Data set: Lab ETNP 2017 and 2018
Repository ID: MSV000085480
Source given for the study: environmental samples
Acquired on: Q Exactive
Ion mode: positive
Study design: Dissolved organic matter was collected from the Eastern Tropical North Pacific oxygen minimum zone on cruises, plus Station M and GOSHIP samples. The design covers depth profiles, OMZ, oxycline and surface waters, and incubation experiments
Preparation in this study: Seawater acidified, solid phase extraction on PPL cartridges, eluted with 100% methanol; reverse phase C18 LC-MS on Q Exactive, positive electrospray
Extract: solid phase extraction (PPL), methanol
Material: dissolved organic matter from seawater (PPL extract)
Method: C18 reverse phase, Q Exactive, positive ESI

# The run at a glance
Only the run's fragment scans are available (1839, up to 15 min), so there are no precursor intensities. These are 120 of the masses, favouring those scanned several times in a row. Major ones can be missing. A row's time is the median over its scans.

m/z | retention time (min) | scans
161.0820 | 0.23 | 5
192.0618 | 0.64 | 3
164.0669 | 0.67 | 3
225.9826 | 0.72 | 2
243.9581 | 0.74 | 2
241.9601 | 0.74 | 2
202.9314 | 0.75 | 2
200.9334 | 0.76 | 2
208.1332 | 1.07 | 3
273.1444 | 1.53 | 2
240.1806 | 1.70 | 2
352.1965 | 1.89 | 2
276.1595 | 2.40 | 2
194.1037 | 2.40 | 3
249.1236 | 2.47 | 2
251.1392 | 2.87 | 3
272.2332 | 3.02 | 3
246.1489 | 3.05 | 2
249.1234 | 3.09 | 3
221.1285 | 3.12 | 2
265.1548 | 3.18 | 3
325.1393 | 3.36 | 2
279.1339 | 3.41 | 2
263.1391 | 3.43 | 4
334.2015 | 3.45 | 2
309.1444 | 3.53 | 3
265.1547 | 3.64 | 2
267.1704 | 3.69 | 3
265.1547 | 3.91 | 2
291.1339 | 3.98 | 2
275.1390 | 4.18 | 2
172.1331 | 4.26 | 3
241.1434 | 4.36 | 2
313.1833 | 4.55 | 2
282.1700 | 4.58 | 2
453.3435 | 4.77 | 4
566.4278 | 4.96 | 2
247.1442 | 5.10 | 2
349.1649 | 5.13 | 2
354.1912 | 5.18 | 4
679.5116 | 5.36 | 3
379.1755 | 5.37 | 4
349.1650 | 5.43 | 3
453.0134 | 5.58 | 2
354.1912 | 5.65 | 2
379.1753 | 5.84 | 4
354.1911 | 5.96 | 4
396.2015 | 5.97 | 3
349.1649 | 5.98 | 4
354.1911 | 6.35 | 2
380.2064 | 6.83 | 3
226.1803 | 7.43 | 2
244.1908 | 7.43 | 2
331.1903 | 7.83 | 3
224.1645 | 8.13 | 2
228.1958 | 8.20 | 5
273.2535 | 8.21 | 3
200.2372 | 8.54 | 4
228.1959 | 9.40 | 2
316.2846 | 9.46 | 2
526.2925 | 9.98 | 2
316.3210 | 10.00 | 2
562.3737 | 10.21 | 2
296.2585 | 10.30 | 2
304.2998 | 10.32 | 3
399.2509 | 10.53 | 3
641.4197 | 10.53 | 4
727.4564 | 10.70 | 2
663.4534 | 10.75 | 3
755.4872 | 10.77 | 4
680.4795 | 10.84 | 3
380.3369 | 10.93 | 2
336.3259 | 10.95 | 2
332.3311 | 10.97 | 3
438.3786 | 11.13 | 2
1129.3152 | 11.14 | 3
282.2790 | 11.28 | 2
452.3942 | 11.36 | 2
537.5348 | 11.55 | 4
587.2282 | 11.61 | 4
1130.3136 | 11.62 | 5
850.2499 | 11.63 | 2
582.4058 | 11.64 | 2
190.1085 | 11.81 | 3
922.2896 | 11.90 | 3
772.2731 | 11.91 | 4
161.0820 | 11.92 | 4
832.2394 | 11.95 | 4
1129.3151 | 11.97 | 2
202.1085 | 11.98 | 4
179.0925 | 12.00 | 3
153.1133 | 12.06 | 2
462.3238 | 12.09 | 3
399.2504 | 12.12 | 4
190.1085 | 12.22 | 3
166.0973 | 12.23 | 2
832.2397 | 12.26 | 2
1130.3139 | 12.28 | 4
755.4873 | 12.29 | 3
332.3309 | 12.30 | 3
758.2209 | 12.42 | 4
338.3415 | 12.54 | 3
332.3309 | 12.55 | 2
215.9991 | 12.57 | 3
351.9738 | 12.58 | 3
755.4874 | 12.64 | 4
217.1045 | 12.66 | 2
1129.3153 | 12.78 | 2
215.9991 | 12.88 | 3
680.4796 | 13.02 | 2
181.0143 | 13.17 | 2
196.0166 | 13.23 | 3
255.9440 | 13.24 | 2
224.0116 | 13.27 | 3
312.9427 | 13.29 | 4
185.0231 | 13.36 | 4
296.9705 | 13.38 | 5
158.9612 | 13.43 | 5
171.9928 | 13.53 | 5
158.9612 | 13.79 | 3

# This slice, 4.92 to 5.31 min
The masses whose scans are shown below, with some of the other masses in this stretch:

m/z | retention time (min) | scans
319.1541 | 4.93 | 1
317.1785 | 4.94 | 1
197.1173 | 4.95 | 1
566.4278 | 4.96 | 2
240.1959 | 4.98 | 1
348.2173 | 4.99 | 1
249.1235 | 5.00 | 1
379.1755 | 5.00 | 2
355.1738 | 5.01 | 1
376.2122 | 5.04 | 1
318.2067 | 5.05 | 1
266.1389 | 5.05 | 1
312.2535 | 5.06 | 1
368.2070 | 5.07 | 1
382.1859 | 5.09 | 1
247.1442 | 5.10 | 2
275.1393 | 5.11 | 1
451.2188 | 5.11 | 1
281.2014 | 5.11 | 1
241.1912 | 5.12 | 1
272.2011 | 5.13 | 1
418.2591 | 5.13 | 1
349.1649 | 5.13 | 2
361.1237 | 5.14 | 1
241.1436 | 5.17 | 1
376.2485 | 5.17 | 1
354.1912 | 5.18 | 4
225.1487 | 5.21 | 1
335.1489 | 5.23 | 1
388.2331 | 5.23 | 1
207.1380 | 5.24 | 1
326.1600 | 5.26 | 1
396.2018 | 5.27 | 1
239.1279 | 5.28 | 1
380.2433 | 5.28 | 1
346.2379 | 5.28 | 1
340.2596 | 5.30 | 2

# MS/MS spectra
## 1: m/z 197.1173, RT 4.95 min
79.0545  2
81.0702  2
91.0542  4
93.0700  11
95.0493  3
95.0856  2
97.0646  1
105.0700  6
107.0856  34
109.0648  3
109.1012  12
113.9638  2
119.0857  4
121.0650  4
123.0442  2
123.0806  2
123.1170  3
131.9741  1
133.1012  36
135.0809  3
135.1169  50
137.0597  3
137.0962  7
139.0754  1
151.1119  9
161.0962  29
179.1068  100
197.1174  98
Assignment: C11H16O3, seen as [M+H]+. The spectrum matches Loliolide, CC1(C)CC(O)CC2(C)OC(=O)C=C12 (MSI level 2).
Fragment ions: 79.0545 C6H7+ (C5H10O3 lost); 81.0702 C6H9+ (C5H8O3 lost); 91.0542 C7H7+ (C4H10O3 lost); 93.0700 C7H9+ (C4H8O3 lost); 95.0493 C6H7O+ (C5H10O2 lost); 95.0856 C7H11+ (C4H6O3 lost); 105.0700 C8H9+ (C3H8O3 lost); 107.0856 C8H11+ (C3H6O3 lost); 109.0648 C7H9O+ (C4H8O2 lost); 109.1012 C8H13+ (C3H4O3 lost); 119.0857 C9H11+ (C2H6O3 lost); 121.0650 C8H9O+ (C3H8O2 lost); 123.0442 C7H7O2+ (C4H10O lost); 123.0806 C8H11O+ (C3H6O2 lost); 123.1170 C9H15+ (C2H2O3 lost); 133.1012 C10H13+ (CH2O2 + H2O lost); 135.0809 C9H11O+ (C2H6O2 lost); 135.1169 C10H15+ (CH2O3 lost); 137.0597 C8H9O2+ (C3H8O lost); 137.0962 C9H13O+ (C2H4O2 lost); 151.1119 C10H15O+ (CH2O2 lost); 161.0962 C11H13O+ (2 H2O lost); 179.1068 C11H15O2+ (H2O lost); 197.1174 precursor

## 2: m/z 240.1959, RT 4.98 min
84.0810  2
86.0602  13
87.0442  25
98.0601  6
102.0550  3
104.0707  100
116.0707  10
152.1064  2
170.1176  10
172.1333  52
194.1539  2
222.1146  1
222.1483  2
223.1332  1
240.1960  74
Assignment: C14H26NO2+; most likely C14H25NO2 as [M+H]+. No structure assigned. Estimated probability 0.93.
Fragment ions: 86.0602 C4H8NO+ (C10H18O lost); 87.0442 C4H7O2+ (C10H19N lost); 98.0601 C5H8NO+ (C9H18O lost); 104.0707 C4H10NO2+ (C10H16 lost); 116.0707 C5H10NO2+ (C9H16 lost); 170.1176 C9H16NO2+ (C5H10 lost); 172.1333 C9H18NO2+ (C5H8 lost); 240.1960 precursor
Possible structures for C14H25NO2 [M+H]+ (probability): CC(C)=CCN(CC=C(C)C)CCCC(=O)O (in silico) 0.11; something else 0.89

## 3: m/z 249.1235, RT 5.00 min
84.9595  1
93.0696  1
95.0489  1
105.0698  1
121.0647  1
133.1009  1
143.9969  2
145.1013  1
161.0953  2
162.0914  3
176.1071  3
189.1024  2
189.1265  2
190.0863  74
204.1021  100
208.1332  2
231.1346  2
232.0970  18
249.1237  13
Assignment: C13H17N2O3+; most likely C13H16N2O3 as [M+H]+. No structure assigned. Estimated probability 0.93.
Fragment ions: 190.0863 C11H12NO2+ (C2H5NO lost); 204.1021 C12H14NO2+ (CH3NO lost); 232.0970 C13H14NO3+ (NH3 lost); 249.1237 precursor
Possible structures for C13H16N2O3 [M+H]+ (probability): 2-(5-methoxy-1,3-dimethyl-2-oxoindol-3-yl)acetamide, COc1ccc2c(c1)C(C)(CC(N)=O)C(=O)N2C 0.30; something else 0.70

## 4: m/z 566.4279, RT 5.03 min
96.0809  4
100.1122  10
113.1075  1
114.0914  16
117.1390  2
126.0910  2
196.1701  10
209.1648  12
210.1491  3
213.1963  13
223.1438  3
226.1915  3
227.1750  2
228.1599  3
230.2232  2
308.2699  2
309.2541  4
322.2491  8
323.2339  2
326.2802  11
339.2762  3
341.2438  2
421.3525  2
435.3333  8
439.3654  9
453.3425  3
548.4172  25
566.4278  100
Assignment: C30H56N5O5+; most likely C30H55N5O5 as [M+H]+. No structure assigned. Estimated probability 0.95. Likely class: Lactams.
Fragment ions: 96.0809 C6H10N+; 100.1122 C6H14N+; 113.1075 C6H13N2+; 114.0914 C6H12NO+; 117.1390 C6H17N2+; 126.0910 C7H12NO+; 196.1701 C12H22NO+; 209.1648 C12H21N2O+; 210.1491 C12H20NO2+; 213.1963 C12H25N2O+; 223.1438 C12H19N2O2+; 226.1915 C12H24N3O+; 227.1750 C12H23N2O2+; 228.1599 C12H22NO3+; 230.2232 C12H28N3O+; 308.2699 C18H34N3O+; 309.2541 C18H33N2O2+; 322.2491 C18H32N3O2+; 323.2339 C18H31N2O3+; 326.2802 C18H36N3O2+; 339.2762 C18H35N4O2+; 341.2438 C18H33N2O4+; 421.3525 C24H45N4O2+ (C6H11NO3 lost); 435.3333 C24H43N4O3+ (C6H13NO2 lost); 439.3654 C24H47N4O3+ (C6H9NO2 lost); 453.3425 C24H45N4O4+ (C6H11NO lost); 548.4172 C30H54N5O4+ (H2O lost); 566.4278 precursor

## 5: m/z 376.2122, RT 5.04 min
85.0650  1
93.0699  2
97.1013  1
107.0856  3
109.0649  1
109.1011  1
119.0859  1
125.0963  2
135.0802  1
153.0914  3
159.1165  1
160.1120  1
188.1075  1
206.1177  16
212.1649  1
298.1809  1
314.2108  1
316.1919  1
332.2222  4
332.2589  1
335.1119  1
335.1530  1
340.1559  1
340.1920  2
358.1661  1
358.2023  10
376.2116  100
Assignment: The ion is C21H30NO5+. Estimated probability 1.00.
Fragment ions: 85.0650 C5H9O+; 93.0699 C7H9+; 107.0856 C8H11+; 109.0649 C7H9O+; 109.1011 C8H13+; 119.0859 C9H11+; 125.0963 C8H13O+; 135.0802 C9H11O+; 153.0914 C9H13O2+; 206.1177 C12H16NO2+ (C9H14O3 lost); 298.1809 C19H24NO2+ (C2H6O3 lost); 314.2108 C20H28NO2+ (CH2O3 lost); 316.1919 C19H26NO3+ (C2H4O2 lost); 332.2222 C20H30NO3+ (CO2 lost); 358.2023 C21H28NO4+ (H2O lost); 376.2116 precursor

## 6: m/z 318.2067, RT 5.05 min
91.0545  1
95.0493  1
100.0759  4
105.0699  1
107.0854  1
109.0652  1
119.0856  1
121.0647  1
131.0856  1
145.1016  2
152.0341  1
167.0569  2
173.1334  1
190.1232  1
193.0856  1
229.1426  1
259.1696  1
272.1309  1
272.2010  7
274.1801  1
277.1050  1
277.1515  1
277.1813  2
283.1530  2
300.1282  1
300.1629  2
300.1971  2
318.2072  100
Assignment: The ion is C19H28NO3+. Estimated probability 0.91.
Fragment ions: 91.0545 C7H7+; 95.0493 C6H7O+; 100.0759 C5H10NO+; 105.0699 C8H9+; 107.0854 C8H11+; 109.0652 C7H9O+; 119.0856 C9H11+ (C10H17NO3 lost); 121.0647 C8H9O+ (C11H19NO2 lost); 131.0856 C10H11+ (C9H17NO3 lost); 145.1016 C11H13+ (C8H15NO3 lost); 152.0341 C7H6NO3+ (C12H22 lost); 167.0569 C8H9NO3+•; 173.1334 C13H17+ (C6H11NO3 lost); 190.1232 C12H16NO+ (C7H12O2 lost); 193.0856 C11H13O3+ (C8H15N lost); 259.1696 C17H23O2+ (C2H5NO lost); 272.2010 C18H26NO+ (CH2O2 lost); 274.1801 C17H24NO2+ (C2H4O lost); 318.2072 precursor

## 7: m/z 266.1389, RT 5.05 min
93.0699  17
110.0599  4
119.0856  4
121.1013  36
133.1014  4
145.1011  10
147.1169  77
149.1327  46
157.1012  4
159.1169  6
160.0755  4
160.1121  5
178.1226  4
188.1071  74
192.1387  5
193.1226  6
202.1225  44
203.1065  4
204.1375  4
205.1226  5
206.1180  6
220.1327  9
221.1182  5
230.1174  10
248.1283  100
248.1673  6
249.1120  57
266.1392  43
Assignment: The ion is C14H20NO4+. Estimated probability 0.99.
Fragment ions: 93.0699 C7H9+ (C7H11NO4 lost); 110.0599 C6H8NO+ (C8H12O3 lost); 119.0856 C9H11+ (C5H9NO4 lost); 121.1013 C9H13+ (C5H7NO4 lost); 145.1011 C11H13+ (C3H7NO4 lost); 147.1169 C11H15+ (C3H5NO4 lost); 149.1327 C11H17+ (C3H3NO4 lost); 157.1012 C12H13+ (C2H7NO4 lost); 159.1169 C12H15+ (C2H5NO4 lost); 160.1121 C11H14N+ (C3H6O4 lost); 178.1226 C11H16NO+ (C3H4O3 lost); 188.1071 C12H14NO+ (C2H6O3 lost); 192.1387 C12H18NO+ (C2H2O3 lost); 193.1226 C12H17O2+ (C2H3NO2 lost); 202.1225 C13H16NO+ (CH2O2 + H2O lost); 205.1226 C13H17O2+ (CH3NO2 lost); 206.1180 C12H16NO2+ (C2H4O2 lost); 220.1327 C13H18NO2+ (CH2O2 lost); 221.1182 C13H17O3+ (CH3NO lost); 230.1174 C14H16NO2+ (2 H2O lost); 248.1283 C14H18NO3+ (H2O lost); 249.1120 C14H17O4+ (NH3 lost); 266.1392 precursor

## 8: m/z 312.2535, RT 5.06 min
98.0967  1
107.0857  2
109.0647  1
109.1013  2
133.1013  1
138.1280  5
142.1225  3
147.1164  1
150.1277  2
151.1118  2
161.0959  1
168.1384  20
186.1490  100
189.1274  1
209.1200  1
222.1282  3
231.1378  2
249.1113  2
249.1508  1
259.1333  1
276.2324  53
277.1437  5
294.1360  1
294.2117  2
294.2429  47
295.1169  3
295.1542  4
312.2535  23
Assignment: C18H34NO3+; most likely C18H33NO3 as [M+H]+. No structure assigned. Estimated probability 0.87.
Fragment ions: 138.1280 C9H16N+ (C9H18O3 lost); 168.1384 C10H18NO+ (C8H16O2 lost); 186.1490 C10H20NO2+ (C8H14O lost); 276.2324 C18H30NO+ (2 H2O lost); 294.2429 C18H32NO2+ (H2O lost); 312.2535 precursor

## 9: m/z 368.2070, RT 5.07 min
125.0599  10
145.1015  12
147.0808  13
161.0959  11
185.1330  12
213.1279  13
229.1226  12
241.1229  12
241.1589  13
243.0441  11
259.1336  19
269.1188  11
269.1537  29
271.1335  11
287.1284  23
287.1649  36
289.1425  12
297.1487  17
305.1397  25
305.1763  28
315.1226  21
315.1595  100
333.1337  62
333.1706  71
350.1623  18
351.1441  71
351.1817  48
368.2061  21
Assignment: C19H30NO6+; most likely C19H26O6 as [M+NH4]+. No structure assigned. Estimated probability 0.95.
Fragment ions: 125.0599 C7H9O2+; 145.1015 C11H13+; 147.0808 C10H11O+; 161.0959 C11H13O+; 185.1330 C14H17+ (C5H13NO6 lost); 241.1229 C16H17O2+; 241.1589 C17H21O+; 259.1336 C16H19O3+; 269.1537 C18H21O2+; 271.1335 C17H19O3+; 287.1284 C17H19O4+; 287.1649 C18H23O3+; 297.1487 C19H21O3+; 315.1595 C19H23O4+ (2 H2O + NH3 lost); 333.1706 C19H25O5+ (H2O + NH3 lost); 368.2061 precursor

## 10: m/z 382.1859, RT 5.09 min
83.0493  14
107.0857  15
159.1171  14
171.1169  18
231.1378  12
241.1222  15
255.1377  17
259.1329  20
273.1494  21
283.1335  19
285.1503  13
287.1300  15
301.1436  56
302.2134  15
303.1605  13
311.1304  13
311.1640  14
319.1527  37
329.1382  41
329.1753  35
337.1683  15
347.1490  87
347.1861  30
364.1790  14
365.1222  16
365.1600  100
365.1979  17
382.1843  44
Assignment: The ion is C19H28NO7+. Estimated probability 1.00.
Fragment ions: 83.0493 C5H7O+; 107.0857 C8H11+; 159.1171 C12H15+; 171.1169 C13H15+; 231.1378 C15H19O2+ (C4H9NO5 lost); 241.1222 C16H17O2+; 255.1377 C17H19O2+; 259.1329 C16H19O3+ (C3H9NO4 lost); 273.1494 C17H21O3+ (C2H7NO4 lost); 283.1335 C18H19O3+; 301.1436 C18H21O4+; 329.1382 C19H21O5+ (2 H2O + NH3 lost); 347.1490 C19H23O6+ (H2O + NH3 lost); 365.1600 C19H25O7+ (NH3 lost); 382.1843 precursor

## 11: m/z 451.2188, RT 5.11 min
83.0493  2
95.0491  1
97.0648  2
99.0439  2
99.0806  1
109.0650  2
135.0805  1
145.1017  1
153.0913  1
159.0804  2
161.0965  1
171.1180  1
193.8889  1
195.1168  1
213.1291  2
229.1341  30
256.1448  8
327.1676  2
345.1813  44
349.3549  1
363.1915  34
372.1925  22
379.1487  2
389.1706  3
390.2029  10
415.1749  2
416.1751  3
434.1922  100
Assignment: Best ion formula, uncertain: C21H31N4O7+. Estimated probability 0.55.
Fragment ions: 229.1341 C14H17N2O+; 256.1448 C15H18N3O+ (C6H13NO6 lost); 345.1813 C19H25N2O4+ (C2H6N2O3 lost); 363.1915 C19H27N2O5+ (C2H4N2O2 lost); 372.1925 C20H26N3O4+ (CH5NO3 lost); 390.2029 C20H28N3O5+ (CH3NO2 lost); 434.1922 C21H28N3O7+ (NH3 lost)

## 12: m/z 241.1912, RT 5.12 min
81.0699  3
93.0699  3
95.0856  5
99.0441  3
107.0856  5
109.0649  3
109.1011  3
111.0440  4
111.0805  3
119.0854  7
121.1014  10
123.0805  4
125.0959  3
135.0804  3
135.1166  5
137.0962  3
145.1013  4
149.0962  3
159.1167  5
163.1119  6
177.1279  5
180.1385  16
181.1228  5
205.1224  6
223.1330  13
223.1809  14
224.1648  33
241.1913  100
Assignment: The ion is C13H25N2O2+. Estimated probability 0.93.
Fragment ions: 81.0699 C6H9+ (C7H16N2O2 lost); 93.0699 C7H9+ (C6H16N2O2 lost); 95.0856 C7H11+ (C6H14N2O2 lost); 99.0441 C5H7O2+ (C8H18N2 lost); 107.0856 C8H11+ (C5H14N2O2 lost); 109.0649 C7H9O+ (C6H16N2O lost); 109.1011 C8H13+ (C5H12N2O2 lost); 111.0440 C6H7O2+ (C7H18N2 lost); 111.0805 C7H11O+ (C6H14N2O lost); 119.0854 C9H11+; 121.1014 C9H13+ (C4H12N2O2 lost); 123.0805 C8H11O+ (C5H14N2O lost); 125.0959 C8H13O+ (C5H12N2O lost); 135.1166 C10H15+ (C3H10N2O2 lost); 137.0962 C9H13O+ (C4H12N2O lost); 145.1013 C11H13+; 149.0962 C10H13O+; 159.1167 C12H15+; 163.1119 C11H15O+; 177.1279 C12H17O+; 180.1385 C11H18NO+ (C2H7NO lost); 181.1228 C11H17O2+ (C2H8N2 lost); 223.1809 C13H23N2O+ (H2O lost); 224.1648 C13H22NO2+ (NH3 lost); 241.1913 precursor

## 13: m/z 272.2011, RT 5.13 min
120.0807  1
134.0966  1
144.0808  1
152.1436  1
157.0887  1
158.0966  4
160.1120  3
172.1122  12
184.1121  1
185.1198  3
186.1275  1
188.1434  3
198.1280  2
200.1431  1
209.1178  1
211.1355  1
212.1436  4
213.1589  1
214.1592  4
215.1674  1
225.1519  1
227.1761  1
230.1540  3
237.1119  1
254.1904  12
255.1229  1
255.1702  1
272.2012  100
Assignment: C18H26NO+; most likely C18H25NO as [M+H]+. No structure assigned. Estimated probability 0.92.
Fragment ions: 120.0807 C8H10N+ (C10H16O lost); 134.0966 C9H12N+ (C9H14O lost); 144.0808 C10H10N+ (C8H16O lost); 152.1436 C10H18N+ (C8H8O lost); 158.0966 C11H12N+ (C7H14O lost); 160.1120 C11H14N+ (C7H12O lost); 172.1122 C12H14N+ (C6H12O lost); 184.1121 C13H14N+ (C5H12O lost); 185.1198 C13H15N+•; 186.1275 C13H16N+ (C5H10O lost); 188.1434 C13H18N+ (C5H8O lost); 198.1280 C14H16N+ (C4H10O lost); 200.1431 C14H18N+ (C4H8O lost); 212.1436 C15H18N+ (C3H8O lost); 214.1592 C15H20N+ (C3H6O lost); 215.1674 C15H21N+•; 230.1540 C15H20NO+ (C3H6 lost); 254.1904 C18H24N+ (H2O lost); 272.2012 precursor

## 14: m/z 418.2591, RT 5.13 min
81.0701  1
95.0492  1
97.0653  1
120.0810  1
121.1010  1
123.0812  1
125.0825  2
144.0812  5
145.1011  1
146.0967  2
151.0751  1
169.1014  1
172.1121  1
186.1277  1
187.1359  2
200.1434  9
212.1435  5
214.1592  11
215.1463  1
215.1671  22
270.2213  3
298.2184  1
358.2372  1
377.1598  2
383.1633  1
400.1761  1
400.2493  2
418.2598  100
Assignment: C24H36NO5+; most likely C24H35NO5 as [M+H]+. No structure assigned. Estimated probability 0.76.
Fragment ions: 81.0701 C6H9+; 95.0492 C6H7O+; 120.0810 C8H10N+; 123.0812 C8H11O+; 144.0812 C10H10N+; 145.1011 C11H13+; 146.0967 C10H12N+; 172.1121 C12H14N+; 186.1277 C13H16N+; 200.1434 C14H18N+; 212.1435 C15H18N+; 214.1592 C15H20N+; 215.1671 C15H21N+•; 270.2213 C19H28N+ (C5H8O5 lost); 358.2372 C22H32NO3+ (C2H4O2 lost); 400.2493 C24H34NO4+ (H2O lost); 418.2598 precursor

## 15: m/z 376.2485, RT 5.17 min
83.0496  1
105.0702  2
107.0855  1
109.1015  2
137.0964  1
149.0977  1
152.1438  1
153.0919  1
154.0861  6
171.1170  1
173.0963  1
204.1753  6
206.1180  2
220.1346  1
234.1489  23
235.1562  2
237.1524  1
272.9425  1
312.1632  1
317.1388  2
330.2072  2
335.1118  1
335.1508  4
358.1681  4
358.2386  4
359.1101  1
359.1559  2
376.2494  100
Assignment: The ion is C22H34NO4+. Estimated probability 0.99.
Fragment ions: 83.0496 C5H7O+; 105.0702 C8H9+; 107.0855 C8H11+; 109.1015 C8H13+; 137.0964 C9H13O+; 152.1438 C10H18N+; 153.0919 C9H13O2+; 154.0861 C8H12NO2+; 171.1170 C13H15+; 173.0963 C12H13O+; 204.1753 C14H22N+ (C8H12O4 lost); 206.1180 C12H16NO2+ (C10H18O2 lost); 234.1489 C14H20NO2+ (C8H14O2 lost); 330.2072 C20H28NO3+ (C2H6O lost); 358.2386 C22H32NO3+ (H2O lost); 376.2494 precursor

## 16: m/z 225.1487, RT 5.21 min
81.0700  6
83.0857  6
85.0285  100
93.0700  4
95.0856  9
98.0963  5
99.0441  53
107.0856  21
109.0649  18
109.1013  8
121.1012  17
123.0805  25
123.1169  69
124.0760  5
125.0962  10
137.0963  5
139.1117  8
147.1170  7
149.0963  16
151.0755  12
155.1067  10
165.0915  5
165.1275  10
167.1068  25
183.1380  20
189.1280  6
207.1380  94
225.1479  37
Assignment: The ion is C13H21O3+. Estimated probability 1.00.
Fragment ions: 81.0700 C6H9+ (C7H12O3 lost); 83.0857 C6H11+ (C7H10O3 lost); 85.0285 C4H5O2+ (C9H16O lost); 93.0700 C7H9+ (C6H12O3 lost); 95.0856 C7H11+ (C6H10O3 lost); 99.0441 C5H7O2+ (C8H14O lost); 107.0856 C8H11+ (C5H10O3 lost); 109.0649 C7H9O+ (C6H12O2 lost); 109.1013 C8H13+ (C5H8O3 lost); 121.1012 C9H13+ (C4H8O3 lost); 123.0805 C8H11O+ (C5H10O2 lost); 123.1169 C9H15+ (C4H6O3 lost); 125.0962 C8H13O+ (C5H8O2 lost); 137.0963 C9H13O+ (C4H8O2 lost); 139.1117 C9H15O+ (C4H6O2 lost); 147.1170 C11H15+ (C2H6O3 lost); 149.0963 C10H13O+ (C3H8O2 lost); 151.0755 C9H11O2+ (C4H10O lost); 155.1067 C9H15O2+ (C4H6O lost); 165.0915 C10H13O2+ (C3H8O lost); 165.1275 C11H17O+ (C2H4O2 lost); 167.1068 C10H15O2+ (C3H6O lost); 183.1380 C11H19O2+ (C2H2O lost); 189.1280 C13H17O+ (2 H2O lost); 207.1380 C13H19O2+ (H2O lost); 225.1479 precursor

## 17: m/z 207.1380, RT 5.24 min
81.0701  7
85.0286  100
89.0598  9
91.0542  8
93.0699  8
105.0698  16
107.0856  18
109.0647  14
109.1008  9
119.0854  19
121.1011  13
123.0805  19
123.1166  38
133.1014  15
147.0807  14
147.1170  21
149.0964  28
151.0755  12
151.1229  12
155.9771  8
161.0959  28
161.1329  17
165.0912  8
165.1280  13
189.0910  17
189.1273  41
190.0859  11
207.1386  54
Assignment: The ion is C13H19O2+. Estimated probability 0.99.
Fragment ions: 81.0701 C6H9+ (C7H10O2 lost); 85.0286 C4H5O2+ (C9H14 lost); 91.0542 C7H7+ (C6H12O2 lost); 93.0699 C7H9+ (C6H10O2 lost); 105.0698 C8H9+ (C5H10O2 lost); 107.0856 C8H11+ (C5H8O2 lost); 109.0647 C7H9O+ (C6H10O lost); 109.1008 C8H13+ (C5H6O2 lost); 119.0854 C9H11+ (C4H8O2 lost); 121.1011 C9H13+ (C4H6O2 lost); 123.0805 C8H11O+ (C5H8O lost); 123.1166 C9H15+ (C4H4O2 lost); 133.1014 C10H13+ (C3H6O2 lost); 147.0807 C10H11O+ (C3H8O lost); 147.1170 C11H15+ (C2H4O2 lost); 149.0964 C10H13O+ (C3H6O lost); 151.0755 C9H11O2+ (C4H8 lost); 161.0959 C11H13O+ (C2H6O lost); 161.1329 C12H17+ (CH2O2 lost); 165.0912 C10H13O2+ (C3H6 lost); 165.1280 C11H17O+ (C2H2O lost); 189.1273 C13H17O+ (H2O lost); 207.1386 precursor

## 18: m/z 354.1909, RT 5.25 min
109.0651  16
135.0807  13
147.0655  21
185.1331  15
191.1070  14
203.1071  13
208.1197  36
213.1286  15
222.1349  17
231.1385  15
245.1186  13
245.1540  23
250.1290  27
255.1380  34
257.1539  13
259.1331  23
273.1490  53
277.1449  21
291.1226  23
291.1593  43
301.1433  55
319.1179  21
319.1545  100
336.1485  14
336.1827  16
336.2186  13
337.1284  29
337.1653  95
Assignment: The ion is C18H28NO6+. Estimated probability 1.00.
Fragment ions: 109.0651 C7H9O+; 135.0807 C9H11O+; 147.0655 C6H11O4+; 185.1331 C14H17+ (C4H11NO6 lost); 191.1070 C12H15O2+ (C6H13NO4 lost); 203.1071 C13H15O2+ (C5H13NO4 lost); 231.1385 C15H19O2+ (C3H9NO4 lost); 245.1540 C16H21O2+ (C2H7NO4 lost); 250.1290 C10H20NO6+ (C8H8 lost); 255.1380 C17H19O2+; 257.1539 C17H21O2+; 259.1331 C16H19O3+; 273.1490 C17H21O3+; 291.1226 C16H19O5+; 291.1593 C17H23O4+ (CH5NO2 lost); 301.1433 C18H21O4+ (2 H2O + NH3 lost); 319.1545 C18H23O5+ (H2O + NH3 lost); 337.1653 C18H25O6+ (NH3 lost)

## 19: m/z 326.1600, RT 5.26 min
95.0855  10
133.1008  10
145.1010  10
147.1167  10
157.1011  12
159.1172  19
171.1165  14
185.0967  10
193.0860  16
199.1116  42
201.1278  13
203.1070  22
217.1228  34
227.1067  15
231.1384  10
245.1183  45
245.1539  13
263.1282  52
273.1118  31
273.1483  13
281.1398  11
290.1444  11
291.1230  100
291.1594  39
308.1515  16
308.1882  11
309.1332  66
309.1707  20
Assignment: The ion is C16H24NO6+. Estimated probability 1.00.
Fragment ions: 95.0855 C7H11+; 133.1008 C10H13+ (C6H11NO6 lost); 145.1010 C11H13+ (C5H11NO6 lost); 147.1167 C11H15+ (C5H9NO6 lost); 157.1011 C12H13+ (C4H11NO6 lost); 159.1172 C12H15+ (C4H9NO6 lost); 171.1165 C13H15+ (C3H9NO6 lost); 185.0967 C13H13O+; 193.0860 C11H13O3+ (C5H11NO3 lost); 199.1116 C14H15O+; 201.1278 C14H17O+ (C2H7NO5 lost); 203.1070 C13H15O2+ (C3H9NO4 lost); 217.1228 C14H17O2+ (C2H7NO4 lost); 227.1067 C15H15O2+; 231.1384 C15H19O2+ (CH5NO4 lost); 245.1183 C15H17O3+; 263.1282 C15H19O4+ (CH5NO2 lost); 273.1118 C16H17O4+ (2 H2O + NH3 lost); 291.1230 C16H19O5+ (H2O + NH3 lost); 309.1332 C16H21O6+ (NH3 lost)

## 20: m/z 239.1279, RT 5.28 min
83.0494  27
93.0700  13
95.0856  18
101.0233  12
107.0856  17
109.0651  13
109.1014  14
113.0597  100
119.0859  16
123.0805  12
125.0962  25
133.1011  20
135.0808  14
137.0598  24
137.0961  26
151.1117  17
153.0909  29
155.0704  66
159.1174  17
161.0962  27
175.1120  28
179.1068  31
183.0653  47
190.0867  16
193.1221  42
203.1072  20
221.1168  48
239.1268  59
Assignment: The ion is C13H19O4+. Estimated probability 0.99.
Fragment ions: 83.0494 C5H7O+ (C8H12O3 lost); 93.0700 C7H9+ (C6H10O4 lost); 95.0856 C7H11+ (C6H8O4 lost); 101.0233 C4H5O3+ (C9H14O lost); 107.0856 C8H11+ (C5H8O4 lost); 109.0651 C7H9O+ (C6H10O3 lost); 109.1014 C8H13+ (C5H6O4 lost); 113.0597 C6H9O2+ (C7H10O2 lost); 119.0859 C9H11+ (C4H8O4 lost); 123.0805 C8H11O+ (C5H8O3 lost); 125.0962 C8H13O+ (C5H6O3 lost); 133.1011 C10H13+ (C3H6O4 lost); 135.0808 C9H11O+ (C4H8O3 lost); 137.0598 C8H9O2+ (C5H10O2 lost); 137.0961 C9H13O+ (C4H6O3 lost); 151.1117 C10H15O+ (C3H4O3 lost); 153.0909 C9H13O2+ (C4H6O2 lost); 155.0704 C8H11O3+ (C5H8O lost); 159.1174 C12H15+ (CH4O4 lost); 161.0962 C11H13O+ (C2H6O3 lost); 175.1120 C12H15O+ (CH2O2 + H2O lost); 179.1068 C11H15O2+ (C2H4O2 lost); 183.0653 C9H11O4+ (C4H8 lost); 193.1221 C12H17O2+ (CH2O2 lost); 203.1072 C13H15O2+ (2 H2O lost); 221.1168 C13H17O3+ (H2O lost); 239.1268 precursor

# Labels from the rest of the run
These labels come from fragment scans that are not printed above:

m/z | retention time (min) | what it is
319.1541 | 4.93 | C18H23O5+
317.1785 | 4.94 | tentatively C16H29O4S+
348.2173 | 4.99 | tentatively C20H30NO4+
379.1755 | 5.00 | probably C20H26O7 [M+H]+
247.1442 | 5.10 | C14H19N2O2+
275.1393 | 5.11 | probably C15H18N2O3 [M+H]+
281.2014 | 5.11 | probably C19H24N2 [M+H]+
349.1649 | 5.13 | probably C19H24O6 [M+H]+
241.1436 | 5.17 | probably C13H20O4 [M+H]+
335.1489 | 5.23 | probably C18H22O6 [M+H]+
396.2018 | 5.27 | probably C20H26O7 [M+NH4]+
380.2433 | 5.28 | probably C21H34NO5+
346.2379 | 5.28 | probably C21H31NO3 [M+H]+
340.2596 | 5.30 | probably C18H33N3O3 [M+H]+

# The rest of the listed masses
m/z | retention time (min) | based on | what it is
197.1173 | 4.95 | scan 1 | putatively Loliolide, C11H16O3 [M+H]+
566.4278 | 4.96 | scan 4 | probably C30H55N5O5 [M+H]+
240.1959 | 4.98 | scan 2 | probably C14H25NO2 [M+H]+
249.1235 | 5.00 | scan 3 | probably C13H16N2O3 [M+H]+
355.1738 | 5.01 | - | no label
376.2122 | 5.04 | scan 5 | C21H30NO5+
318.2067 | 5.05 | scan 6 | C19H28NO3+
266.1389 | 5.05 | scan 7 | C14H20NO4+
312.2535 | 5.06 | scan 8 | probably C18H33NO3 [M+H]+
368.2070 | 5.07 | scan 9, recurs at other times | probably C19H26O6 [M+NH4]+ (perhaps background, or a peak's tail)
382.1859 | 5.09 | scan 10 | C19H28NO7+
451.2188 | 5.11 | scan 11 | tentatively C21H31N4O7+
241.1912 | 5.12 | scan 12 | C13H25N2O2+
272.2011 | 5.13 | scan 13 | probably C18H25NO [M+H]+
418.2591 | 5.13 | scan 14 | probably C24H35NO5 [M+H]+
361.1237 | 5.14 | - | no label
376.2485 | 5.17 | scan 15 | C22H34NO4+
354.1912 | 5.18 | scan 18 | C18H28NO6+
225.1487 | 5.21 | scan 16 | C13H21O3+
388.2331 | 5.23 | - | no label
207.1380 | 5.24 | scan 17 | C13H19O2+
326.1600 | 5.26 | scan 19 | C16H24NO6+
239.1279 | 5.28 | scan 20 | C13H19O4+